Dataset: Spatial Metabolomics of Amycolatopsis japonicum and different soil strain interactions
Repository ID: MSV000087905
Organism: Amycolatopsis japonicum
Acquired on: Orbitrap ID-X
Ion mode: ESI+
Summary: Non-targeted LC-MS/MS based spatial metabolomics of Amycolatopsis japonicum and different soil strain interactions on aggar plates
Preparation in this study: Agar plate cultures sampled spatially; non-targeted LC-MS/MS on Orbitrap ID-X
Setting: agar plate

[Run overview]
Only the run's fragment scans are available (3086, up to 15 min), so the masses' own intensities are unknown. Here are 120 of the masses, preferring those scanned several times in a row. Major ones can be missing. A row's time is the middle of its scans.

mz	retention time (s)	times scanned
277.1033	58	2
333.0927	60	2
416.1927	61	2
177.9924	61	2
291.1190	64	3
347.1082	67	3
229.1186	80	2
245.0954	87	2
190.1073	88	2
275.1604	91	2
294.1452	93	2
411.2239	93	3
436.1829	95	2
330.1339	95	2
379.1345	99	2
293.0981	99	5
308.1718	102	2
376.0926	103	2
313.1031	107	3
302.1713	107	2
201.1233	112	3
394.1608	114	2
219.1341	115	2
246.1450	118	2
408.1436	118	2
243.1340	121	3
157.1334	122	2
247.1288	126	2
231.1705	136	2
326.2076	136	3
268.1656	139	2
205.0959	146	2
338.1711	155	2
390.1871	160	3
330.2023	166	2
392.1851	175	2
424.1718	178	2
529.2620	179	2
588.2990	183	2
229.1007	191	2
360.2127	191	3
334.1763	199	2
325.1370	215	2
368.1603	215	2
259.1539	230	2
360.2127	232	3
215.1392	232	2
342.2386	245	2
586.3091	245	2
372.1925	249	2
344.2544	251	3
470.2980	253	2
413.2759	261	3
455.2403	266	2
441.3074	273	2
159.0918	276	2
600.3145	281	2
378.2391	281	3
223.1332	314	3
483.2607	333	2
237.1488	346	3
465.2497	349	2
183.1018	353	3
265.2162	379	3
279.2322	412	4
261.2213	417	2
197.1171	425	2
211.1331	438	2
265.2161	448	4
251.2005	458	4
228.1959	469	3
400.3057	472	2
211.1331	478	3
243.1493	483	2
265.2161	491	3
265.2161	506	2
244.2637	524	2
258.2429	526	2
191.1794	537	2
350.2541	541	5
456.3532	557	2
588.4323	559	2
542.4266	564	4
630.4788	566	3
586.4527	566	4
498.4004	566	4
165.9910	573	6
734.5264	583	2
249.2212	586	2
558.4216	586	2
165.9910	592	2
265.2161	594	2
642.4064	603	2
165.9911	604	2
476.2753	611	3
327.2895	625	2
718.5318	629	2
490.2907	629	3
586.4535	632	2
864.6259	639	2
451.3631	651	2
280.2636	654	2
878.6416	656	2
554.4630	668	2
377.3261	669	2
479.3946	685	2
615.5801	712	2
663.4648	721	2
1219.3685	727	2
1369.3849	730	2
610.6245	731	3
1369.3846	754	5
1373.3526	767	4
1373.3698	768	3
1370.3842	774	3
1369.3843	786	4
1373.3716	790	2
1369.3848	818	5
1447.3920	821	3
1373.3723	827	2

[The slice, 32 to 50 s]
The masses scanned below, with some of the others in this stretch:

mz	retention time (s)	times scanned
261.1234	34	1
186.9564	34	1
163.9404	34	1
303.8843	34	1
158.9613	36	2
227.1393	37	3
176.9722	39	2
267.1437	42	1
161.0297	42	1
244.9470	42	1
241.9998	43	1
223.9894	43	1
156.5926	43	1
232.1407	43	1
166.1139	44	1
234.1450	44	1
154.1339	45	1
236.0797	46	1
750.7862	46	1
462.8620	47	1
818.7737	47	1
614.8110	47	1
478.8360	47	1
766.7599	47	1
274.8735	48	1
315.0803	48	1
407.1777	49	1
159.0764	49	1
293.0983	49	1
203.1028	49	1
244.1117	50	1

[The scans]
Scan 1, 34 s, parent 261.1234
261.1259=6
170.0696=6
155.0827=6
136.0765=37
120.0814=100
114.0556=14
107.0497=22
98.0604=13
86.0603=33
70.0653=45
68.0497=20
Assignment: Assigned product ions: 136.0765 C8H10NO+, 120.0814 C8H10N+, 107.0497 C7H7O+, 86.0603 C4H8NO+, 70.0653 C4H8N+, 68.0497 C4H6N+. Ion C14H17N2O3+, likely [M+H]+ of C14H16N2O3; structure open. (p = 0.94) Likely class: Carboxylic acids and derivatives.

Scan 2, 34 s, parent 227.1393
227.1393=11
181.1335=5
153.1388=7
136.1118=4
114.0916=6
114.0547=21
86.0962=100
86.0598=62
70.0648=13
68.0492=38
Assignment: Fragments: 86.0962 C5H12N+, 86.0598 C4H8NO+, 68.0492 C4H6N+. [M+H]+ of C11H18N2O3. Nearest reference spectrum cyclo(L-Leu-L-4-Hyp), CC(C)CC1NC(=O)C2CC(O)CN2C1=O; the fit is partial, so an isomer is as likely.

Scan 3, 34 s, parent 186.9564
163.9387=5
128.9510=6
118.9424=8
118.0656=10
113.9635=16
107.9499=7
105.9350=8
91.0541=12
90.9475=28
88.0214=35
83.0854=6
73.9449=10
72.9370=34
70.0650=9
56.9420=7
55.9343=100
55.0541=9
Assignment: Reads as inorganic or metal-containing ion. (p = 0.80)

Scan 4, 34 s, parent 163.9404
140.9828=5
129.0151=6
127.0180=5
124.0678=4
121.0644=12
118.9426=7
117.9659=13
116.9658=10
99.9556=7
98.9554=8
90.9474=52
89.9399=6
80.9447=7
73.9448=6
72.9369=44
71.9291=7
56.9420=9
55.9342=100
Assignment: Reads as inorganic or metal-containing ion. (p = 0.80)

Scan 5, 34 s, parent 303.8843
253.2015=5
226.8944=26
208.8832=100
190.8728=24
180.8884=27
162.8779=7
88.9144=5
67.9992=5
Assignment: Reads as inorganic or metal-containing ion. (p = 0.80)

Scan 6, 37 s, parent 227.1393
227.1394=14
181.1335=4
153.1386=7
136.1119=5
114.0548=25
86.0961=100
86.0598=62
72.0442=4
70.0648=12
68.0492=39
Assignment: Marker ions: 86.0961 leucine/isoleucine immonium. Tentative: cyclo(L-Leu-L-4-Hyp) (C11H18N2O3, [M+H]+), CC(C)CC1NC(=O)C2CC(O)CN2C1=O, or a close isomer.

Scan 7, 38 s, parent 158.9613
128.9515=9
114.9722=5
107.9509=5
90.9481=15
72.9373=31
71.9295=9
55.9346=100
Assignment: Reads as salt cluster ion. (p = 0.80)

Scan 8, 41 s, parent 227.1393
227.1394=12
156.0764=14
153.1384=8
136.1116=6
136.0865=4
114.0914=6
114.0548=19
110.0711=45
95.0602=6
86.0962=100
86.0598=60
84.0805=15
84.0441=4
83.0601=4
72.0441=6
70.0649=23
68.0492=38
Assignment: Assigned ions: 86.0962 C5H12N+, 86.0598 C4H8NO+. Tentatively cyclo(L-Leu-L-4-Hyp), CC(C)CC1NC(=O)C2CC(O)CN2C1=O or a related isomer (C11H18N2O3, [M+H]+). (p = 0.69).
Candidates for C11H18N2O3 [M+H]+, with the chance of each: cyclo(L-Leu-L-4-Hyp), CC(C)CC1NC(=O)C2CC(O)CN2C1=O (41%); CC(C)CC1NC(=O)C2C(O)CCN2C1=O (26%); CCC(C)C1NC(=O)C2C(O)CCN2C1=O (5%); CCC(C)C1NC(=O)C2CCC(O)N2C1=O (4%); CC(C)CC1N=C(O)C2CCC(O)N2C1=O (3%); none of these (21%)

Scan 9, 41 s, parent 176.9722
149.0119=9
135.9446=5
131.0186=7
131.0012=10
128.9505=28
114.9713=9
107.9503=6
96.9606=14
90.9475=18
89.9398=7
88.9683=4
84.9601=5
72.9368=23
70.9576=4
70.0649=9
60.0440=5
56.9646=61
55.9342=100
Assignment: Reads as inorganic or metal-containing ion. (p = 0.80)

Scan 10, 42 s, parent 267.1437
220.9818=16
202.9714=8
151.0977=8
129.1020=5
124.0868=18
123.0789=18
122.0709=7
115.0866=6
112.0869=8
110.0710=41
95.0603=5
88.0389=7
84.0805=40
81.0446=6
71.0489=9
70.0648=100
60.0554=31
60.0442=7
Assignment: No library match. Formula: undetermined. Fragments with one fitting formula: 124.0868 C6H10N3+, 110.0710 C5H8N3+, 84.0805 C5H10N+, 71.0489 C4H7O+, 70.0648 C4H8N+. Often a marker: 110.0710 (histidine immonium), 84.0805 (lysine or pipecolate immonium), 70.0648 (proline immonium); isomers are possible.

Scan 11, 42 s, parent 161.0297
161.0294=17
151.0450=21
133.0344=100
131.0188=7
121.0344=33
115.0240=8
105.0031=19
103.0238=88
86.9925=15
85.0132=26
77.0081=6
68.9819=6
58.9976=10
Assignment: Likely magnesium adduct ion: MgC4H9O5+. (p = 0.82)

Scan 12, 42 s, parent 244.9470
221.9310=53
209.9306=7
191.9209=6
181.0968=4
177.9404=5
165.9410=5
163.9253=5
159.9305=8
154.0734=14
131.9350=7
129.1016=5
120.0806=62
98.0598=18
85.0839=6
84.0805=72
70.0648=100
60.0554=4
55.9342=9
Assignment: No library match. Formula: undetermined.

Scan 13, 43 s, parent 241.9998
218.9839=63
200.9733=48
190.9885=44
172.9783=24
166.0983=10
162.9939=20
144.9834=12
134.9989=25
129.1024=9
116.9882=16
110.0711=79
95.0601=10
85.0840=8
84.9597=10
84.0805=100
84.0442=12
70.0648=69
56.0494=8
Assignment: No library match. Formula: undetermined.

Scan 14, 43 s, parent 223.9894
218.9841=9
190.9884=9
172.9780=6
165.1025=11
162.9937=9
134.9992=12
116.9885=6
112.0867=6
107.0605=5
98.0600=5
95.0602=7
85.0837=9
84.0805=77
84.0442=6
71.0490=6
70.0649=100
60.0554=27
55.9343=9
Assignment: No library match. Formula: undetermined.

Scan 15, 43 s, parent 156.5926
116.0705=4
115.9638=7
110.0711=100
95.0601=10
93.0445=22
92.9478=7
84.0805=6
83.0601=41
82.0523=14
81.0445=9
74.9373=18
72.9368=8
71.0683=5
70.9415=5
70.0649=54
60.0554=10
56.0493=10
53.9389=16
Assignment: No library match. Formula: undetermined.

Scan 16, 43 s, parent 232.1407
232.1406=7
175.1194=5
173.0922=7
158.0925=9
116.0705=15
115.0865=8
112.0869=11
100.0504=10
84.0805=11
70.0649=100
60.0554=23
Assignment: Peaks explained: 116.0705 C5H10NO2+, 70.0649 C4H8N+. Tentatively Gly-Arg, N=C(N)NCCCC(NC(=O)CN)C(=O)O or a related isomer (C8H17N5O3, [M+H]+). (p = 0.66)

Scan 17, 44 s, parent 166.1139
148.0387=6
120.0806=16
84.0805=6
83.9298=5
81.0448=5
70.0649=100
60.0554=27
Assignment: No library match. Formula: undetermined.

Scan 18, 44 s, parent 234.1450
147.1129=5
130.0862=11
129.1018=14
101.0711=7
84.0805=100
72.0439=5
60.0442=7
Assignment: Fragments: 147.1129 C6H15N2O2+, 130.0862 C6H12NO2+, 129.1018 C6H13N2O+, 101.0711 C4H9N2O+, 84.0805 C5H10N+, 60.0442 C2H6NO+. Likely Seryl-lysine, NCCCCC(NC(=O)C(N)CO)C(=O)O or a close isomer (C9H19N3O4, [M+H]+). (p = 0.76) Likely class: Carboxylic acids and derivatives.

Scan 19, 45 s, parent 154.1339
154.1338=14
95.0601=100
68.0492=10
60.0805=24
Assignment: Fragment formulas: 95.0601 C5H7N2+, 68.0492 C4H6N+, 60.0805 C3H10N+. [M]+ of C8H16N3; best candidate, uncertain: 2-(1H-imidazol-5-yl)ethyl-trimethylazanium, C[N+](C)(C)CCc1cnc[nH]1. (p = 0.64).
Candidates for C8H16N3 [M]+, with the chance of each: 2-(1H-imidazol-5-yl)ethyl-trimethylazanium, C[N+](C)(C)CCc1cnc[nH]1 (64%); none of these (36%)

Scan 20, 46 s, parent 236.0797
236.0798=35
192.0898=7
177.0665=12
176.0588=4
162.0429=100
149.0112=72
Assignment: Tentative composition C9H15KN3O2+. This ion alone may not settle the call. (p = 0.62)

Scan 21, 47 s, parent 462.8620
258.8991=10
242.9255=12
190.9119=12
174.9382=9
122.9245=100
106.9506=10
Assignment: Reads as inorganic or metal-containing ion. (p = 0.80)

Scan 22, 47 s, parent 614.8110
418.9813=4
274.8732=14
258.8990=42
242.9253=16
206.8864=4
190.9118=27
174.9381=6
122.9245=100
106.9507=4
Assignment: Reads as inorganic or metal-containing ion. (p = 0.80)

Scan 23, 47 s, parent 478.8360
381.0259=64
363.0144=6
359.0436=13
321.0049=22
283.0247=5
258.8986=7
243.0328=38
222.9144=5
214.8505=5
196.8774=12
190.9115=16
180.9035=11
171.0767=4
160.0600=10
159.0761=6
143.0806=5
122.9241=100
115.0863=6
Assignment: Reads as inorganic or metal-containing ion. A better scan would help confirm this. (p = 0.77)

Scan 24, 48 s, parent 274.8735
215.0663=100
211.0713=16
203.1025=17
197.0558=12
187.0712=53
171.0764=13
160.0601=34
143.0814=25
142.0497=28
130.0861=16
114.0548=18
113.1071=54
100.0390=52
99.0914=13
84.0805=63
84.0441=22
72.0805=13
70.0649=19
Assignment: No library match. Formula: undetermined. Fragments with one fitting formula: 72.0805 C4H10N+, 70.0649 C4H8N+. Often a marker: 70.0649 (proline immonium); isomers are possible.

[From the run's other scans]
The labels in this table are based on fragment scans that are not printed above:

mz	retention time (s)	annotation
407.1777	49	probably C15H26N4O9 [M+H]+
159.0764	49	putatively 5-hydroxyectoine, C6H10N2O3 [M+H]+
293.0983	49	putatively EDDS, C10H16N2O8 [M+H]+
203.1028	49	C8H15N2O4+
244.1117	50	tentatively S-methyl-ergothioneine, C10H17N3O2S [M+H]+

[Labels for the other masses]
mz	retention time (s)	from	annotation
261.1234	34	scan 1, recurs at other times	probably C14H16N2O3 [M+H]+ (perhaps background, or a peak's tail)
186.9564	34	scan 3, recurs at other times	probably an inorganic or metal-containing ion (perhaps background, or a peak's tail)
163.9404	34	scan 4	probably an inorganic or metal-containing ion
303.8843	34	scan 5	probably an inorganic or metal-containing ion
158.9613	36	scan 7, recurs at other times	probably a salt cluster ion (perhaps background, or a peak's tail)
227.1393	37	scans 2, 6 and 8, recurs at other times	tentatively cyclo(L-Leu-L-4-Hyp) or an isomer, C11H18N2O3 [M+H]+ (perhaps background, or a peak's tail)
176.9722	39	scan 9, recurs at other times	probably an inorganic or metal-containing ion (perhaps background, or a peak's tail)
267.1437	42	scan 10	unknown
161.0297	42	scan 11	probably a magnesium adduct ion
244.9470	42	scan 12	unknown
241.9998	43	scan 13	unknown
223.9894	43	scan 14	unknown
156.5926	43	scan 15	unknown
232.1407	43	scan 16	tentatively Gly-Arg or an isomer, C8H17N5O3 [M+H]+
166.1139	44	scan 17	unknown
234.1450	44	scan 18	likely Seryl-lysine or an isomer, C9H19N3O4 [M+H]+
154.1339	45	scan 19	tentatively 2-(1H-imidazol-5-yl)ethyl-trimethylazanium, C8H16N3 [M]+
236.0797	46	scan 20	tentatively C9H15KN3O2+
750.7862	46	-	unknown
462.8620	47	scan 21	probably an inorganic or metal-containing ion
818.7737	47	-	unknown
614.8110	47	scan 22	probably an inorganic or metal-containing ion
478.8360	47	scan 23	probably an inorganic or metal-containing ion
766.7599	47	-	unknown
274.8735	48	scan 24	unknown
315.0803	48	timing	probably [M+Na]+ of the molecule that gives 293.0983 (putatively EDDS)

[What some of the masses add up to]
- At 49 s, 2 masses probably come from one molecule, putatively EDDS (C10H16N2O8): 293.0983 [M+H]+ and 315.0803 [M+Na]+.